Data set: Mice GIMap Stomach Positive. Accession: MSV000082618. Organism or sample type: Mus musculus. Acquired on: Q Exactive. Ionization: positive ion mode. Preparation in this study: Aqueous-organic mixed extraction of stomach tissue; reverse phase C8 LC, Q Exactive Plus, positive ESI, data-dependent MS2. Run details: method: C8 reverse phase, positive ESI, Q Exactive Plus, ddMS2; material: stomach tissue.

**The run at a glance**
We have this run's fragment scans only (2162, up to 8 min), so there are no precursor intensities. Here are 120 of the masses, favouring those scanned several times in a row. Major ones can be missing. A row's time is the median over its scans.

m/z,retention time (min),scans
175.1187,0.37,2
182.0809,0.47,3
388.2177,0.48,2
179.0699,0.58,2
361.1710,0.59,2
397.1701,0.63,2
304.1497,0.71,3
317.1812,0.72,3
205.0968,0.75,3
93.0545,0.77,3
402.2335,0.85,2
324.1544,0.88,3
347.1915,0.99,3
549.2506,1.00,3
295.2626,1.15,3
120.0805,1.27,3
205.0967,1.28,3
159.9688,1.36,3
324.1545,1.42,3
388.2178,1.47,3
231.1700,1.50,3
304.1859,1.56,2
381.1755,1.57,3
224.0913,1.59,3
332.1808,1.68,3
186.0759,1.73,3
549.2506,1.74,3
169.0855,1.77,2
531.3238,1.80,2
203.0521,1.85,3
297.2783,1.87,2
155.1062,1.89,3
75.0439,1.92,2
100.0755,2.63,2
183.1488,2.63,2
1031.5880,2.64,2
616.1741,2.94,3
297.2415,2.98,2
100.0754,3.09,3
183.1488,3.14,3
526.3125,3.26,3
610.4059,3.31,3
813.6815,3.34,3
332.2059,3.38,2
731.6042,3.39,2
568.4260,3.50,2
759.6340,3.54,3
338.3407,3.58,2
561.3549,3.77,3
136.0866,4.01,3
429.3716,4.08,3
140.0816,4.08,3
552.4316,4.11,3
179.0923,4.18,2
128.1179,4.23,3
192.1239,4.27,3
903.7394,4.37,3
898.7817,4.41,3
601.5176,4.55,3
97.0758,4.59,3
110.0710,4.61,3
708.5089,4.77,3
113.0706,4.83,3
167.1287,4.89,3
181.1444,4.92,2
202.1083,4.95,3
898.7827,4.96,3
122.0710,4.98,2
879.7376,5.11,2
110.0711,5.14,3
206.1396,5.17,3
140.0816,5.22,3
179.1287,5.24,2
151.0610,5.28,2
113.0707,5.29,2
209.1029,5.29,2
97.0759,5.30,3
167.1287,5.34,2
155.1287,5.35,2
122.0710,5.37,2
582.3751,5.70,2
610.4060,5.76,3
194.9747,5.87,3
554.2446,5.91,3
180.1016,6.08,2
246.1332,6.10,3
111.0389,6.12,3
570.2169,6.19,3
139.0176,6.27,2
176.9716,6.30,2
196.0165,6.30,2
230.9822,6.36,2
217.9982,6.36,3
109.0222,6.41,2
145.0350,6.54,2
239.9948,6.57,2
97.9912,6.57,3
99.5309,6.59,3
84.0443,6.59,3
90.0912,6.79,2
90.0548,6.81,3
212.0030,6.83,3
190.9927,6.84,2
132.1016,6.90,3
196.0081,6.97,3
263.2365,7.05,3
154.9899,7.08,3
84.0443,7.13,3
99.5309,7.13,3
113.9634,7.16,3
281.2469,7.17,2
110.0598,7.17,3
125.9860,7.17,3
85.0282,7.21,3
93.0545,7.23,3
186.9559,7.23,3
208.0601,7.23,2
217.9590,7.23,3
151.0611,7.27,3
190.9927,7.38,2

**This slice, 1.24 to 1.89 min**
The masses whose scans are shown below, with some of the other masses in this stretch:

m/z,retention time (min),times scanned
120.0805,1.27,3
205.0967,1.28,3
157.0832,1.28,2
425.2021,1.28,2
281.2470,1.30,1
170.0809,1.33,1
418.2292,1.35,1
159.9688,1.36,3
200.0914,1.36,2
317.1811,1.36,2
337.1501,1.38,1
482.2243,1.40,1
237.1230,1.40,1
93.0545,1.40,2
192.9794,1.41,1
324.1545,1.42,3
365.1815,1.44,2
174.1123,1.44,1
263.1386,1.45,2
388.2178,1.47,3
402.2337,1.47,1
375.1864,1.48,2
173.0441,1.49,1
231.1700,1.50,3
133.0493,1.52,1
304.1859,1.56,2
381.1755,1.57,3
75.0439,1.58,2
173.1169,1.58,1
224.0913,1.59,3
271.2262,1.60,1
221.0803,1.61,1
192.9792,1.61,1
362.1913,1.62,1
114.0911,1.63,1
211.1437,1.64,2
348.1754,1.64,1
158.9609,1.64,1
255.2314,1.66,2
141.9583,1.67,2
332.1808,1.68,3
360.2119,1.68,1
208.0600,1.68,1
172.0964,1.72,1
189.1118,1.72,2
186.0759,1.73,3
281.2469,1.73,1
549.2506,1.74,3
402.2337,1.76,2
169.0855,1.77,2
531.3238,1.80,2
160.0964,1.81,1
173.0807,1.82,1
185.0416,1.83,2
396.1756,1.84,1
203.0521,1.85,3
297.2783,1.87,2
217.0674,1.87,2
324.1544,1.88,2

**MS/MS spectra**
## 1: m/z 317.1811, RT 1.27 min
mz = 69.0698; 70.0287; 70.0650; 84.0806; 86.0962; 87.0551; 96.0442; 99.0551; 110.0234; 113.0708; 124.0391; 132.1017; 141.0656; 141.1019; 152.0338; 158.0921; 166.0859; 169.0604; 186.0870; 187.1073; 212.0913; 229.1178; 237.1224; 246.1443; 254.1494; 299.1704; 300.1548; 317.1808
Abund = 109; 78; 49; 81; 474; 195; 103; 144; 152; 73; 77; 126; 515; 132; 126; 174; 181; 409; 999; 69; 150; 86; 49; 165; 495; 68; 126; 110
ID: Likely formula C13H24N4O5 ([M+H]+, ion C13H25N4O5+). Confidence 0.99. Likely class: Polypeptides.
Assigned peaks: m/z 69.0698 C5H9+; m/z 70.0287 C3H4NO+; m/z 70.0650 C4H8N+; m/z 84.0806 C5H10N+; m/z 86.0962 C5H12N+; m/z 87.0551 C3H7N2O+; m/z 96.0442 C5H6NO+; m/z 99.0551 C4H7N2O+; m/z 110.0234 C5H4NO2+; m/z 113.0708 C5H9N2O+; m/z 124.0391 C6H6NO2+; m/z 132.1017 C6H14NO2+; m/z 141.0656 C6H9N2O2+; m/z 141.1019 C7H13N2O+; m/z 152.0338 C7H6NO3+; m/z 158.0921 C6H12N3O2+; m/z 166.0859 C9H12NO2+; m/z 169.0604 C7H9N2O3+; m/z 186.0870 C7H12N3O3+; m/z 187.1073 C8H15N2O3+; m/z 212.0913 C10H14NO4+; m/z 229.1178 C10H17N2O4+; m/z 237.1224 C12H17N2O3+; m/z 246.1443 C10H20N3O4+; m/z 254.1494 C12H20N3O3+; m/z 299.1704 C13H23N4O4+; m/z 300.1548 C13H22N3O5+; m/z 317.1808 C13H25N4O5+ precursor
Possible structures for C13H24N4O5 [M+H]+ (probability): Ala-Asn-Leu, CC(C)CC(NC(=O)C(CC(N)=O)NC(=O)C(C)N)C(=O)O, p=0.14; Ala-Asn-Ile, CCC(C)C(NC(=O)C(CC(N)=O)NC(=O)C(C)N)C(=O)O, p=0.07; other, p=0.79

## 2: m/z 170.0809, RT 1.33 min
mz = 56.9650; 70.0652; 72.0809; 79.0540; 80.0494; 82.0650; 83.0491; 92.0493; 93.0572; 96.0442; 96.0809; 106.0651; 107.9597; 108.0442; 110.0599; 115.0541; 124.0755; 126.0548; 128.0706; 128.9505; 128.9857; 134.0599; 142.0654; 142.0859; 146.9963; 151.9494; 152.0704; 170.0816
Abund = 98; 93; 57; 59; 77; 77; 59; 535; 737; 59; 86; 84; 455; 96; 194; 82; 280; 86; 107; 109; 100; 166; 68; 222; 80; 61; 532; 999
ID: The ion is C8H12NO3+. Confidence 0.93.
Assigned peaks: m/z 70.0652 C4H8N+; m/z 72.0809 C4H10N+; m/z 79.0540 C6H7+; m/z 80.0494 C5H6N+; m/z 82.0650 C5H8N+; m/z 83.0491 C5H7O+; m/z 92.0493 C6H6N+; m/z 93.0572 C6H7N+•; m/z 96.0442 C5H6NO+; m/z 96.0809 C6H10N+; m/z 106.0651 C7H8N+; m/z 108.0442 C6H6NO+; m/z 110.0599 C6H8NO+; m/z 124.0755 C7H10NO+; m/z 126.0548 C6H8NO2+; m/z 128.0706 C6H10NO2+; m/z 134.0599 C8H8NO+; m/z 142.0859 C7H12NO2+; m/z 152.0704 C8H10NO2+; m/z 170.0816 C8H12NO3+ precursor

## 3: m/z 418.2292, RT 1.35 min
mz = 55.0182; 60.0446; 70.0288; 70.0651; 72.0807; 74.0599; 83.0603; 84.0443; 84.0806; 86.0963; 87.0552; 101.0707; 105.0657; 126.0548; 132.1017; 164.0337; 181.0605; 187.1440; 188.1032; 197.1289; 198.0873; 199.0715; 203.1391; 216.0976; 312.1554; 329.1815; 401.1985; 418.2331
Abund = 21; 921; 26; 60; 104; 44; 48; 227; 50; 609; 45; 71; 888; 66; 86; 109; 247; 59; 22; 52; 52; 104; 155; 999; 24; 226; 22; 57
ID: Likely formula C17H31N5O7 ([M+H]+, ion C17H32N5O7+). Confidence 0.99.
Assigned peaks: m/z 60.0446 C2H6NO+; m/z 70.0651 C4H8N+; m/z 72.0807 C4H10N+; m/z 74.0599 C3H8NO+; m/z 83.0603 C4H7N2+; m/z 84.0443 C4H6NO+; m/z 84.0806 C5H10N+; m/z 86.0963 C5H12N+; m/z 87.0552 C3H7N2O+; m/z 101.0707 C4H9N2O+; m/z 105.0657 C3H9N2O2+; m/z 126.0548 C6H8NO2+; m/z 132.1017 C6H14NO2+; m/z 164.0337 C8H6NO3+; m/z 181.0605 C8H9N2O3+; m/z 187.1440 C9H19N2O2+; m/z 197.1289 C10H17N2O2+; m/z 198.0873 C8H12N3O3+; m/z 199.0715 C8H11N2O4+; m/z 203.1391 C9H19N2O3+; m/z 216.0976 C8H14N3O4+; m/z 329.1815 C14H25N4O5+; m/z 418.2331 C17H32N5O7+ precursor
Possible structures for C17H31N5O7 [M+H]+ (probability): CC(C)CC(NC(=O)C(CCC(N)=O)NC(=O)C(N)CO)C(=O)NC(C)C(=O)O (in silico), p=0.15; other, p=0.85

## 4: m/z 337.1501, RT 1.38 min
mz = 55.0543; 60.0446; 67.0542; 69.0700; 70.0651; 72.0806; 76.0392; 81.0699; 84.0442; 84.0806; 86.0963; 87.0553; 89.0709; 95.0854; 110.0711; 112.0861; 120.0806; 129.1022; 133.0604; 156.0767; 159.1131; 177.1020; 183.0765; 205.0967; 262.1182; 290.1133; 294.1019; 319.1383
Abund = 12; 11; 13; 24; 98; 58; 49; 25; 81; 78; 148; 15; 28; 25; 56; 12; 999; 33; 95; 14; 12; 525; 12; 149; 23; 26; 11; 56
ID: Tentatively NCC(=O)NC(Cc1ccccc1)C(=O)NCC(=O)NCC(=O)O or a related isomer (C15H20N4O5, [M+H]+). Confidence 0.51. Likely class: Polypeptides.
Assigned peaks: m/z 70.0651 C4H8N+; m/z 72.0806 C4H10N+; m/z 76.0392 C2H6NO2+; m/z 84.0442 C4H6NO+; m/z 84.0806 C5H10N+; m/z 86.0963 C5H12N+; m/z 110.0711 C5H8N3+; m/z 120.0806 C8H10N+; m/z 133.0604 C4H9N2O3+; m/z 177.1020 C10H13N2O+; m/z 205.0967 C11H13N2O2+; m/z 319.1383 C15H19N4O4+

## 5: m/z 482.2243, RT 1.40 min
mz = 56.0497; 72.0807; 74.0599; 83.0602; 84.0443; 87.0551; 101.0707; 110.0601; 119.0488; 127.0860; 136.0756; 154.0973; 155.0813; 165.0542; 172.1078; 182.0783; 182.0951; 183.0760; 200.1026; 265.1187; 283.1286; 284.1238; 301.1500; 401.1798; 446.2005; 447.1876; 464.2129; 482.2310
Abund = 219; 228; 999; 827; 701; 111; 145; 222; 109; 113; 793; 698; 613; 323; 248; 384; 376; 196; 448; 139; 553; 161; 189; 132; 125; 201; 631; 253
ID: Likely formula C21H31N5O8 ([M+H]+, ion C21H32N5O8+). Confidence 1.00. Likely class: Polypeptides.
Assigned peaks: m/z 56.0497 C3H6N+; m/z 72.0807 C4H10N+; m/z 74.0599 C3H8NO+; m/z 83.0602 C4H7N2+; m/z 84.0443 C4H6NO+; m/z 87.0551 C3H7N2O+; m/z 101.0707 C4H9N2O+; m/z 110.0601 C6H8NO+; m/z 119.0488 C8H7O+; m/z 127.0860 C6H11N2O+; m/z 136.0756 C8H10NO+; m/z 154.0973 C7H12N3O+; m/z 155.0813 C7H11N2O2+; m/z 165.0542 C9H9O3+; m/z 172.1078 C7H14N3O2+; m/z 182.0951 C13H12N+; m/z 183.0760 C8H11N2O3+; m/z 200.1026 C8H14N3O3+; m/z 265.1187 C13H17N2O4+; m/z 283.1286 C13H19N2O5+; m/z 284.1238 C12H18N3O5+; m/z 301.1500 C12H21N4O5+; m/z 401.1798 C20H25N4O5+; m/z 447.1876 C21H27N4O7+; m/z 464.2129 C21H30N5O7+
Possible structures for C21H31N5O8 [M+H]+ (probability): CC(NC(=O)C(N)CCC(N)=O)C(=O)NC(C(=O)NC(Cc1ccc(O)cc1)C(=O)O)C(C)O (in silico), p=0.23; other, p=0.77

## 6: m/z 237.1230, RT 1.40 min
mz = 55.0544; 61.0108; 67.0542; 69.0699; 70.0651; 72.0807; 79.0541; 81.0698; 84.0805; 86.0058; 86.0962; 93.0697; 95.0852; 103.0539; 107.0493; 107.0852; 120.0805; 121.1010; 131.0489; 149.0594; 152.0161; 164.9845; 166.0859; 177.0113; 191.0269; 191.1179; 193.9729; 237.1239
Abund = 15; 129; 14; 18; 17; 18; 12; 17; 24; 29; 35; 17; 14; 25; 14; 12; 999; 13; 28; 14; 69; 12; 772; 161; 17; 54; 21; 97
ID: Likely formula C12H16N2O3 ([M+H]+, ion C12H17N2O3+). Confidence 0.97. Likely class: Carboxylic acids and derivatives.
Assigned peaks: m/z 120.0805 C8H10N+; m/z 166.0859 C9H12NO2+; m/z 191.1179 C11H15N2O+; m/z 237.1239 C12H17N2O3+ precursor
Possible structures for C12H16N2O3 [M+H]+ (probability): Ala-phe, CC(N)C(=O)NC(Cc1ccccc1)C(=O)O, p=0.30; other, p=0.70

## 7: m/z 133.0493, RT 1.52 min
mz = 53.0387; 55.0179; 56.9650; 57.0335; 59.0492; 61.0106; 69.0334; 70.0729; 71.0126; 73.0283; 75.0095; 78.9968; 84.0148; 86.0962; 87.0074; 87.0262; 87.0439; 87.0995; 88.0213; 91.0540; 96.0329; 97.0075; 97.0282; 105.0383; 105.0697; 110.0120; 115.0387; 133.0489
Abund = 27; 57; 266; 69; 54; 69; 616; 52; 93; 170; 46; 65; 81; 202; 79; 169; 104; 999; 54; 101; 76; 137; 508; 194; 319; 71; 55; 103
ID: Neutral losses: 2 H2O to 97.0282, CH2O2 to 87.0439, C2H4O2 to 73.0283, CH2O2 + H2O to 69.0334. Small ions: 115.0387 C5H7O3+, 87.0439 C4H7O2+, 87.0074 C3H3O3+, 73.0283 C3H5O2+, 71.0126 C3H3O2+, 69.0334 C4H5O+, 59.0492 C3H7O+, 57.0335 C3H5O+, 55.0179 C3H3O+.

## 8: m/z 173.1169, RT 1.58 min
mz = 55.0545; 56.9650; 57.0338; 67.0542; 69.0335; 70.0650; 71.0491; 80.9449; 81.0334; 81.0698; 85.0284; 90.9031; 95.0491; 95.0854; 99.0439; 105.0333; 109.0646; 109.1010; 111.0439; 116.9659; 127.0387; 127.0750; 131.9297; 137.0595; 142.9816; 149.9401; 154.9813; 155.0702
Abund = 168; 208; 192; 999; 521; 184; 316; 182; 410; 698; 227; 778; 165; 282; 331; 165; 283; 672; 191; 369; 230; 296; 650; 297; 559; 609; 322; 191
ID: Neutral losses: C2H6O to 127.0750, CH2O2 + H2O to 109.1010. Small ions: 127.0750 C7H11O2+, 109.1010 C8H13+, 99.0439 C5H7O2+, 95.0854 C7H11+, 85.0284 C4H5O2+, 81.0698 C6H9+, 71.0491 C4H7O+, 69.0335 C4H5O+, 67.0542 C5H7+, 57.0338 C3H5O+, 55.0545 C4H7+.

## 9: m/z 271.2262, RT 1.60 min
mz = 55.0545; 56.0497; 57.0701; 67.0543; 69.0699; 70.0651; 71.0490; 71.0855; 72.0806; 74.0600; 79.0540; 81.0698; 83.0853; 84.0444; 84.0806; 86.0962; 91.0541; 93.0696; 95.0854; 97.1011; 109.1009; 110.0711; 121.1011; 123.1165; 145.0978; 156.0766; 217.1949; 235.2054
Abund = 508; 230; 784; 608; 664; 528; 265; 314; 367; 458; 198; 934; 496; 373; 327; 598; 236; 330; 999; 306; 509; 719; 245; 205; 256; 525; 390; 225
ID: Neutral losses: 2 H2O to 235.2054, 3 H2O to 217.1949. Small ions: 123.1165 C9H15+, 109.1009 C8H13+, 97.1011 C7H13+, 95.0854 C7H11+, 83.0853 C6H11+, 81.0698 C6H9+, 71.0855 C5H11+, 71.0490 C4H7O+, 70.0651 C4H8N+, 69.0699 C5H9+, 67.0543 C5H7+, 57.0701 C4H9+, 56.0497 C3H6N+, 55.0545 C4H7+.

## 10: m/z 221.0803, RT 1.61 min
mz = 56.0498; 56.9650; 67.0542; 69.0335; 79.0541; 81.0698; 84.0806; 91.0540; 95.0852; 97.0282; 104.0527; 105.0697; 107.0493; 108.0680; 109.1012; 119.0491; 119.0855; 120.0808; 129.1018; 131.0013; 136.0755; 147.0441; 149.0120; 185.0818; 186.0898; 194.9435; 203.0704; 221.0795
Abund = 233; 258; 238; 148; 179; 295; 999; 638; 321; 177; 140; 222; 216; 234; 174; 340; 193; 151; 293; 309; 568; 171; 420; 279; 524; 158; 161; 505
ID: Neutral losses: H2O to 203.0704. Small ions: 129.1018 C6H13N2O+, 119.0855 C9H11+, 109.1012 C8H13+, 107.0493 C7H7O+, 105.0697 C8H9+, 97.0282 C5H5O2+, 95.0852 C7H11+, 91.0540 C7H7+, 84.0806 C5H10N+, 81.0698 C6H9+, 79.0541 C6H7+, 69.0335 C4H5O+, 67.0542 C5H7+, 56.0498 C3H6N+.

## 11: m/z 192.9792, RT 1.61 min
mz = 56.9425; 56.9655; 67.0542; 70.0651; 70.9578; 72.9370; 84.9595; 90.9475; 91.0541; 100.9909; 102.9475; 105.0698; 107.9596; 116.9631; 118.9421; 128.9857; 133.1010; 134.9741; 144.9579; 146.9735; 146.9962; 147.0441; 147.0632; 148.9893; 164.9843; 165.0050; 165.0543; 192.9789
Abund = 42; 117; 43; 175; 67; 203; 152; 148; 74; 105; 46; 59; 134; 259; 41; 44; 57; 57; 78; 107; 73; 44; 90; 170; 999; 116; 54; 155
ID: Likely iron adduct ion: FeC4H9O5+. Confidence 0.93.

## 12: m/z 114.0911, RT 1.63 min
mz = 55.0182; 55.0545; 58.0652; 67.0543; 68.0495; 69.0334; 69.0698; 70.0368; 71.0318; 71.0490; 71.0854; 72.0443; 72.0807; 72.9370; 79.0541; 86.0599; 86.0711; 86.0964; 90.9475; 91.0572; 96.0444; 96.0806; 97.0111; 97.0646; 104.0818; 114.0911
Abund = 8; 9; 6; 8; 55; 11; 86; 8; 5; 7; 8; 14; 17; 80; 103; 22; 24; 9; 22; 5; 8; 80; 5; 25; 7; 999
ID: [M+H]+ of C6H11NO; best candidate, uncertain: Caprolactam, OC1=NCCCCC1. Confidence 0.53.
Assigned peaks: m/z 55.0182 C3H3O+; m/z 55.0545 C4H7+; m/z 58.0652 C3H8N+; m/z 67.0543 C5H7+; m/z 68.0495 C4H6N+; m/z 69.0334 C4H5O+; m/z 69.0698 C5H9+; m/z 71.0490 C4H7O+; m/z 71.0854 C5H11+; m/z 72.0443 C3H6NO+; m/z 72.0807 C4H10N+; m/z 79.0541 C6H7+; m/z 86.0599 C4H8NO+; m/z 86.0964 C5H12N+; m/z 96.0806 C6H10N+; m/z 97.0646 C6H9O+; m/z 114.0911 C6H12NO+ precursor
Possible structures (probability): Caprolactam, OC1=NCCCCC1 as [M+H]+, p=0.53; Aminocaproic acid, NCCCCCC(=O)O as [M+H-H2O]+, p=0.04; other, p=0.43

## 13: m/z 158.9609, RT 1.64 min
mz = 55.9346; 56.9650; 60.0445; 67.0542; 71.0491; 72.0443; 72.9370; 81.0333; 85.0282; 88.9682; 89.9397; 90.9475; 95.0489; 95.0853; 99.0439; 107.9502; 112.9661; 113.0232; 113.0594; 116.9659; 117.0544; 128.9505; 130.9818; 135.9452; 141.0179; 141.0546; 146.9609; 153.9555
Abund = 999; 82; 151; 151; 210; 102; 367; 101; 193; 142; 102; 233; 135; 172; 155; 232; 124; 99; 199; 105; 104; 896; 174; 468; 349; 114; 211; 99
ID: Reads as inorganic or metal-containing ion. Confidence 0.80.

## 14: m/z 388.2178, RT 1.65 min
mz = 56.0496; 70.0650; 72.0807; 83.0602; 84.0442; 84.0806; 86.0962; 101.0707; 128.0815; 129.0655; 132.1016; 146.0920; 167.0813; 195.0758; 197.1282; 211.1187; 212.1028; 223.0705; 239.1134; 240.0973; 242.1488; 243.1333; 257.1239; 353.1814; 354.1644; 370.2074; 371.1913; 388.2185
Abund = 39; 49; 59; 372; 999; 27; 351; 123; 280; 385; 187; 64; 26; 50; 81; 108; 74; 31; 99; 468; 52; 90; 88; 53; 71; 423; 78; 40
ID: Likely formula C16H29N5O6 ([M+H]+, ion C16H30N5O6+). Confidence 1.00.
Assigned peaks: m/z 70.0650 C4H8N+; m/z 72.0807 C4H10N+; m/z 83.0602 C4H7N2+; m/z 84.0442 C4H6NO+; m/z 86.0962 C5H12N+; m/z 101.0707 C4H9N2O+; m/z 128.0815 C5H10N3O+; m/z 129.0655 C5H9N2O2+; m/z 132.1016 C6H14NO2+; m/z 146.0920 C5H12N3O2+; m/z 195.0758 C9H11N2O3+; m/z 197.1282 C10H17N2O2+; m/z 211.1187 C9H15N4O2+; m/z 212.1028 C9H14N3O3+; m/z 239.1134 C10H15N4O3+; m/z 240.0973 C10H14N3O4+; m/z 242.1488 C11H20N3O3+; m/z 243.1333 C11H19N2O4+; m/z 257.1239 C10H17N4O4+; m/z 353.1814 C16H25N4O5+; m/z 370.2074 C16H28N5O5+; m/z 371.1913 C16H27N4O6+; m/z 388.2185 C16H30N5O6+ precursor
Possible structures for C16H29N5O6 [M+H]+ (probability): Gln-Gln-Leu, CC(C)CC(NC(=O)C(CCC(N)=O)NC(=O)C(N)CCC(N)=O)C(=O)O, p=0.28; Gln-Gln-Ile, CCC(C)C(NC(=O)C(CCC(N)=O)NC(=O)C(N)CCC(N)=O)C(=O)O, p=0.15; other, p=0.57

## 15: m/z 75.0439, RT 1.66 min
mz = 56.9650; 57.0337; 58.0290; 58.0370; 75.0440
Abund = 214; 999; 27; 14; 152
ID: Likely formula C3H6O2 ([M+H]+, ion C3H7O2+). Confidence 0.98.
Assigned peaks: m/z 57.0337 C3H5O+; m/z 75.0440 C3H7O2+ precursor
Possible structures (probability): propionate, CCC(=O)O as [M+H]+, p=0.21; Reuterin, O=CCCO as [M+H]+, p=0.13; Hydroxyacetone, CC(=O)CO as [M+H]+, p=0.11; Glycerol, OCC(O)CO as [M+H-H2O]+, p=0.05; other, p=0.50

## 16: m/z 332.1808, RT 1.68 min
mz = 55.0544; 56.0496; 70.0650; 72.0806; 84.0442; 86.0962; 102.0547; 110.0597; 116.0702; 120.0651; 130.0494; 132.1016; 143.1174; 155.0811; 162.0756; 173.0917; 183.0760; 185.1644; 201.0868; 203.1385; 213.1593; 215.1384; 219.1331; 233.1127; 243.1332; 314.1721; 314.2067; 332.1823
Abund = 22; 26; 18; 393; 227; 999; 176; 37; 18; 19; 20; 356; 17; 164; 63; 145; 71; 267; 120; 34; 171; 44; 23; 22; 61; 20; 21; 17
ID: Likely formula C14H25N3O6 ([M+H]+, ion C14H26N3O6+). Confidence 0.95.
Assigned peaks: m/z 72.0806 C4H10N+; m/z 84.0442 C4H6NO+; m/z 86.0962 C5H12N+; m/z 102.0547 C4H8NO2+; m/z 132.1016 C6H14NO2+; m/z 155.0811 C7H11N2O2+; m/z 162.0756 C6H12NO4+; m/z 173.0917 C7H13N2O3+; m/z 183.0760 C8H11N2O3+; m/z 185.1644 C10H21N2O+; m/z 201.0868 C8H13N2O4+; m/z 213.1593 C11H21N2O2+; m/z 215.1384 C10H19N2O3+; m/z 243.1332 C11H19N2O4+; m/z 332.1823 C14H26N3O6+ precursor
Possible structures for C14H25N3O6 [M+H]+ (probability): Glu-Ala-Ile, CCC(C)C(NC(=O)C(C)NC(=O)C(N)CCC(=O)O)C(=O)O, p=0.06; Ala-Glu-Ile, CCC(C)C(NC(=O)C(CCC(=O)O)NC(=O)C(C)N)C(=O)O, p=0.05; other, p=0.89

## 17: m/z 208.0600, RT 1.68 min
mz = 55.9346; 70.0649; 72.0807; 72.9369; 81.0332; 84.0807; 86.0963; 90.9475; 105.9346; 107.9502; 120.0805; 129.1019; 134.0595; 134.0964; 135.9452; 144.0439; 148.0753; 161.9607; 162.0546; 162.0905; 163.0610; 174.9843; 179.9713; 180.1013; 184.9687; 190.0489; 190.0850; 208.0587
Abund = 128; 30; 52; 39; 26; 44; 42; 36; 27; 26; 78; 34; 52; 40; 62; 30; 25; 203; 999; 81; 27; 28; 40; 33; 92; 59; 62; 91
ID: Likely formula C10H9NO4 ([M+H]+, ion C10H10NO4+). Confidence 0.90.
Assigned peaks: m/z 120.0805 C8H10N+; m/z 134.0595 C8H8NO+; m/z 162.0546 C9H8NO2+; m/z 190.0489 C10H8NO3+; m/z 208.0587 C10H10NO4+ precursor
Possible structures for C10H9NO4 [M+H]+ (probability): 2-(6-hydroxy-2-oxo-1,3-dihydroindol-3-yl)acetic acid, O=C(O)CC1C(=O)Nc2cc(O)ccc21, p=0.15; 2-(5-hydroxy-2-oxo-1,3-dihydroindol-3-yl)acetic acid, O=C(O)CC1C(=O)Nc2ccc(O)cc21 (in silico), p=0.07; 2-(7-hydroxy-2-oxo-1,3-dihydroindol-3-yl)acetic acid, O=C(O)CC1C(=O)Nc2c(O)cccc21, p=0.04; other, p=0.74

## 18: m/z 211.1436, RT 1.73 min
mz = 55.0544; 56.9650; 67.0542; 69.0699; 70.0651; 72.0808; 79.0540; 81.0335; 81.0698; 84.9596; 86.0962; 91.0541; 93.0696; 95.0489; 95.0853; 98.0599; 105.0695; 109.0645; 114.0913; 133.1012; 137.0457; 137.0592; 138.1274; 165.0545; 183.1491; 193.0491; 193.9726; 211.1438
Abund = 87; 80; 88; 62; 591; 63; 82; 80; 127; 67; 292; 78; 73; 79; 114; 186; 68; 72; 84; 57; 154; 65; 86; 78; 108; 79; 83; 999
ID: Likely Cyclo(proline-leucine), CC(C)CC1NC(=O)C2CCCN2C1=O or a close isomer (C11H18N2O2, [M+H]+). Confidence 0.83. Likely class: Carboxylic acids and derivatives.
Assigned peaks: m/z 55.0544 C4H7+; m/z 67.0542 C5H7+; m/z 69.0699 C5H9+; m/z 70.0651 C4H8N+; m/z 72.0808 C4H10N+; m/z 79.0540 C6H7+; m/z 81.0335 C5H5O+; m/z 81.0698 C6H9+; m/z 86.0962 C5H12N+; m/z 91.0541 C7H7+; m/z 93.0696 C7H9+; m/z 95.0489 C6H7O+; m/z 95.0853 C7H11+; m/z 98.0599 C5H8NO+; m/z 105.0695 C8H9+; m/z 109.0645 C7H9O+; m/z 114.0913 C6H12NO+; m/z 133.1012 C10H13+; m/z 137.0592 C8H9O2+; m/z 138.1274 C9H16N+; m/z 183.1491 C10H19N2O+; m/z 211.1438 C11H19N2O2+ precursor
Possible structures for C11H18N2O2 [M+H]+ (probability): Cyclo(proline-leucine), CC(C)CC1NC(=O)C2CCCN2C1=O, p=0.48; other, p=0.52

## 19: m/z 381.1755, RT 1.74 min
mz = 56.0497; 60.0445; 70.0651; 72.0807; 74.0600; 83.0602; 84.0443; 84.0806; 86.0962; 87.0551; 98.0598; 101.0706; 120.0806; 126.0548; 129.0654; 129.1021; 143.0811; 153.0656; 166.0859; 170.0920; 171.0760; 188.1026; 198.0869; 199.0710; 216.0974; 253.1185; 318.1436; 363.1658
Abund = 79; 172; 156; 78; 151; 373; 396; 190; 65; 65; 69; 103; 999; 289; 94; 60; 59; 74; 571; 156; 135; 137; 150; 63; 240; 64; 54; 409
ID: Likely Gln-Ser-Phe, NC(=O)CCC(N)C(=O)NC(CO)C(=O)NC(Cc1ccccc1)C(=O)O or a close isomer (C17H24N4O6, [M+H]+). Confidence 0.77. Likely class: Polypeptides.
Assigned peaks: m/z 56.0497 C3H6N+; m/z 60.0445 C2H6NO+; m/z 70.0651 C4H8N+; m/z 72.0807 C4H10N+; m/z 74.0600 C3H8NO+; m/z 83.0602 C4H7N2+; m/z 84.0443 C4H6NO+; m/z 84.0806 C5H10N+; m/z 86.0962 C5H12N+; m/z 87.0551 C3H7N2O+; m/z 98.0598 C5H8NO+; m/z 101.0706 C4H9N2O+; m/z 120.0806 C8H10N+; m/z 126.0548 C6H8NO2+; m/z 129.0654 C5H9N2O2+; m/z 129.1021 C6H13N2O+; m/z 143.0811 C6H11N2O2+; m/z 153.0656 C7H9N2O2+; m/z 166.0859 C9H12NO2+; m/z 170.0920 C7H12N3O2+; m/z 171.0760 C7H11N2O3+; m/z 188.1026 C7H14N3O3+; m/z 198.0869 C8H12N3O3+; m/z 199.0710 C8H11N2O4+; m/z 216.0974 C8H14N3O4+; m/z 253.1185 C12H17N2O4+; m/z 318.1436 C16H20N3O4+; m/z 363.1658 C17H23N4O5+

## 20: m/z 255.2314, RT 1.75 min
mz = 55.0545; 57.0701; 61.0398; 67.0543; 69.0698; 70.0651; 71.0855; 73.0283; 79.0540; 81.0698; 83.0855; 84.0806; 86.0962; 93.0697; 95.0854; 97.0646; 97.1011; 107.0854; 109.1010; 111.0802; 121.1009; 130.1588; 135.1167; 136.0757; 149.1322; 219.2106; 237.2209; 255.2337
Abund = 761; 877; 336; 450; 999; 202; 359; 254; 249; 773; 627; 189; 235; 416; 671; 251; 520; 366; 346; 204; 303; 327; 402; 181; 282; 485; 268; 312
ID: Neutral losses: H2O to 237.2209, 2 H2O to 219.2106. Small ions: 111.0802 C7H11O+, 109.1010 C8H13+, 97.1011 C7H13+, 97.0646 C6H9O+, 95.0854 C7H11+, 83.0855 C6H11+, 81.0698 C6H9+, 73.0283 C3H5O2+, 71.0855 C5H11+, 69.0698 C5H9+, 67.0543 C5H7+, 57.0701 C4H9+, 55.0545 C4H7+.

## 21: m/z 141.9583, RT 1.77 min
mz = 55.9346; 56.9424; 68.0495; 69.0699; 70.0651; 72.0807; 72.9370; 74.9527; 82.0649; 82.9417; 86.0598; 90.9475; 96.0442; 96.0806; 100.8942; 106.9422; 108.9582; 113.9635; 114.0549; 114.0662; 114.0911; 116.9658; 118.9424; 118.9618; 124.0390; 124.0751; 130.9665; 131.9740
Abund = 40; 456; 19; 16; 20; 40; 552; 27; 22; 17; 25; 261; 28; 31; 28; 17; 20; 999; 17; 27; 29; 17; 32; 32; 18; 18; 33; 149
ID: Reads as inorganic or metal-containing ion. Confidence 0.80.

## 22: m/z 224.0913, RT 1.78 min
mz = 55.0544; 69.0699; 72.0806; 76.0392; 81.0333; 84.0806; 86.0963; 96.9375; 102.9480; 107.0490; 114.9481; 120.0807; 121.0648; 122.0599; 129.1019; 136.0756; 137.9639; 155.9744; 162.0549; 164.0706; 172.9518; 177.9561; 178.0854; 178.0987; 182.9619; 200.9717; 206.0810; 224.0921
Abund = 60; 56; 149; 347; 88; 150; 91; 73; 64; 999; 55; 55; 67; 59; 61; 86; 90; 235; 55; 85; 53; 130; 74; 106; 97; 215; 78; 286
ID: Likely 2-[3-(4-hydroxyphenyl)propanoylamino]acetic acid, O=C(O)CNC(=O)CCc1ccc(O)cc1 (C11H13NO4, [M+H]+). Confidence 0.72.
Assigned peaks: m/z 55.0544 C4H7+; m/z 69.0699 C5H9+; m/z 72.0806 C4H10N+; m/z 76.0392 C2H6NO2+; m/z 81.0333 C5H5O+; m/z 84.0806 C5H10N+; m/z 107.0490 C7H7O+ hydroxybenzyl; m/z 120.0807 C8H10N+; m/z 121.0648 C8H9O+ from *CCc1ccc(O)cc1; m/z 122.0599 C7H8NO+; m/z 136.0756 C8H10NO+; m/z 162.0549 C9H8NO2+; m/z 164.0706 C9H10NO2+ from *NC(=O)CCc1ccc(O)cc1; m/z 178.0854 C10H12NO2+; m/z 206.0810 C11H12NO3+; m/z 224.0921 C11H14NO4+ precursor
Possible structures for C11H13NO4 [M+H]+ (probability): 2-[3-(4-hydroxyphenyl)propanoylamino]acetic acid, O=C(O)CNC(=O)CCc1ccc(O)cc1, p=0.72; other, p=0.28

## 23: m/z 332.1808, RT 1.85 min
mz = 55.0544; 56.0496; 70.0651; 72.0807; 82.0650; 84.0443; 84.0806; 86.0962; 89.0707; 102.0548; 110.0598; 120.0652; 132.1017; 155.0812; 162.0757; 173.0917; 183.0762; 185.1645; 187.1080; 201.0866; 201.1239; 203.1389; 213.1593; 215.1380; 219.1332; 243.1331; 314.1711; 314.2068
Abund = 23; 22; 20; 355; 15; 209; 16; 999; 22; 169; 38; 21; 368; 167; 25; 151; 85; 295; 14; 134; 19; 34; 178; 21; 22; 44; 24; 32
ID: Likely formula C14H25N3O6 ([M+H]+, ion C14H26N3O6+). Confidence 0.95.
Assigned peaks: m/z 72.0807 C4H10N+; m/z 84.0443 C4H6NO+; m/z 86.0962 C5H12N+; m/z 102.0548 C4H8NO2+; m/z 132.1017 C6H14NO2+; m/z 155.0812 C7H11N2O2+; m/z 173.0917 C7H13N2O3+; m/z 183.0762 C8H11N2O3+; m/z 185.1645 C10H21N2O+; m/z 201.0866 C8H13N2O4+; m/z 213.1593 C11H21N2O2+; m/z 243.1331 C11H19N2O4+
Possible structures for C14H25N3O6 [M+H]+ (probability): Glu-Ala-Ile, CCC(C)C(NC(=O)C(C)NC(=O)C(N)CCC(=O)O)C(=O)O, p=0.06; Ala-Glu-Ile, CCC(C)C(NC(=O)C(CCC(=O)O)NC(=O)C(C)N)C(=O)O, p=0.05; other, p=0.89

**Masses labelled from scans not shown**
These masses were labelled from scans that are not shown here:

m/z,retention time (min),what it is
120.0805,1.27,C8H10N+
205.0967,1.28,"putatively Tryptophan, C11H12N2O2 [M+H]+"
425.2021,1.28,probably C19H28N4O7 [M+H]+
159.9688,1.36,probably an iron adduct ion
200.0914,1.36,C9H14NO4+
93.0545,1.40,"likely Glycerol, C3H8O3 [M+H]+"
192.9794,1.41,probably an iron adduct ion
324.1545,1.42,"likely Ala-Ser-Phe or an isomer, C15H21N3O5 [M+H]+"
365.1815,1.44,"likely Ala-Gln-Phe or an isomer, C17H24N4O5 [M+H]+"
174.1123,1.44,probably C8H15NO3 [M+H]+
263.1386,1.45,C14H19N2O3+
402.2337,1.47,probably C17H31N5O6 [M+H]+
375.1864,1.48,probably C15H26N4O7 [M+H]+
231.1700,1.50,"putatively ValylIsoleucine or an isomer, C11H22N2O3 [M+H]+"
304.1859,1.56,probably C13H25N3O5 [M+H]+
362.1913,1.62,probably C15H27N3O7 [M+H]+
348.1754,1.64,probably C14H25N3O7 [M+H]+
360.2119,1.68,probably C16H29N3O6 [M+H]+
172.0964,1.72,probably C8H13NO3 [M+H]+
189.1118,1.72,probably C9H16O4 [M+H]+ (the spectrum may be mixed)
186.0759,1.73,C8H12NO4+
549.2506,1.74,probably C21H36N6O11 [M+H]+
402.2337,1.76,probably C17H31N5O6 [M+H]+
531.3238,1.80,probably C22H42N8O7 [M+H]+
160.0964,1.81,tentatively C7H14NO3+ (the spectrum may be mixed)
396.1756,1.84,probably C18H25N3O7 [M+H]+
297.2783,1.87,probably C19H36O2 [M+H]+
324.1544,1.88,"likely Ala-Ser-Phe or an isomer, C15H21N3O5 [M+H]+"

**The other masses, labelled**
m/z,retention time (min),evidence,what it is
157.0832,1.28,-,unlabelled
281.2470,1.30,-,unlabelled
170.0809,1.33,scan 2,C8H12NO3+
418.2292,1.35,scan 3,probably C17H31N5O7 [M+H]+
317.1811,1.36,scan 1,probably C13H24N4O5 [M+H]+
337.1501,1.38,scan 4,"tentatively NCC(=O)NC(Cc1ccccc1)C(=O)NCC(=O)NCC(=O)O or an isomer, C15H20N4O5 [M+H]+"
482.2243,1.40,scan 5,probably C21H31N5O8 [M+H]+
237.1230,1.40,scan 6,probably C12H16N2O3 [M+H]+
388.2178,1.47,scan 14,probably C16H29N5O6 [M+H]+
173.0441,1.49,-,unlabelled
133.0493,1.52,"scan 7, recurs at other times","unlabelled (perhaps background, or a peak's tail)"
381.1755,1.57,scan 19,"likely Gln-Ser-Phe or an isomer, C17H24N4O6 [M+H]+"
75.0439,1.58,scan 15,probably C3H6O2 [M+H]+
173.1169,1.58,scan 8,unlabelled
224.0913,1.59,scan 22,"likely 2-[3-(4-hydroxyphenyl)propanoylamino]acetic acid, C11H13NO4 [M+H]+"
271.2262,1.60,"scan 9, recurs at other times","unlabelled (perhaps background, or a peak's tail)"
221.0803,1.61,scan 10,unlabelled
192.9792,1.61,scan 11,probably an iron adduct ion
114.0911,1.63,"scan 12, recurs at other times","tentatively Caprolactam, C6H11NO [M+H]+, usually a lab contaminant (perhaps background, or a peak's tail)"
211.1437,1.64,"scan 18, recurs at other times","likely Cyclo(proline-leucine) or an isomer, C11H18N2O2 [M+H]+ (perhaps background, or a peak's tail)"
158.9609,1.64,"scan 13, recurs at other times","probably an inorganic or metal-containing ion (perhaps background, or a peak's tail)"
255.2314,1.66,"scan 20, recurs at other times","unlabelled (perhaps background, or a peak's tail)"
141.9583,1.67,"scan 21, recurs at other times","probably an inorganic or metal-containing ion (perhaps background, or a peak's tail)"
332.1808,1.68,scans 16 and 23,probably C14H25N3O6 [M+H]+
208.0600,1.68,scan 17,probably C10H9NO4 [M+H]+
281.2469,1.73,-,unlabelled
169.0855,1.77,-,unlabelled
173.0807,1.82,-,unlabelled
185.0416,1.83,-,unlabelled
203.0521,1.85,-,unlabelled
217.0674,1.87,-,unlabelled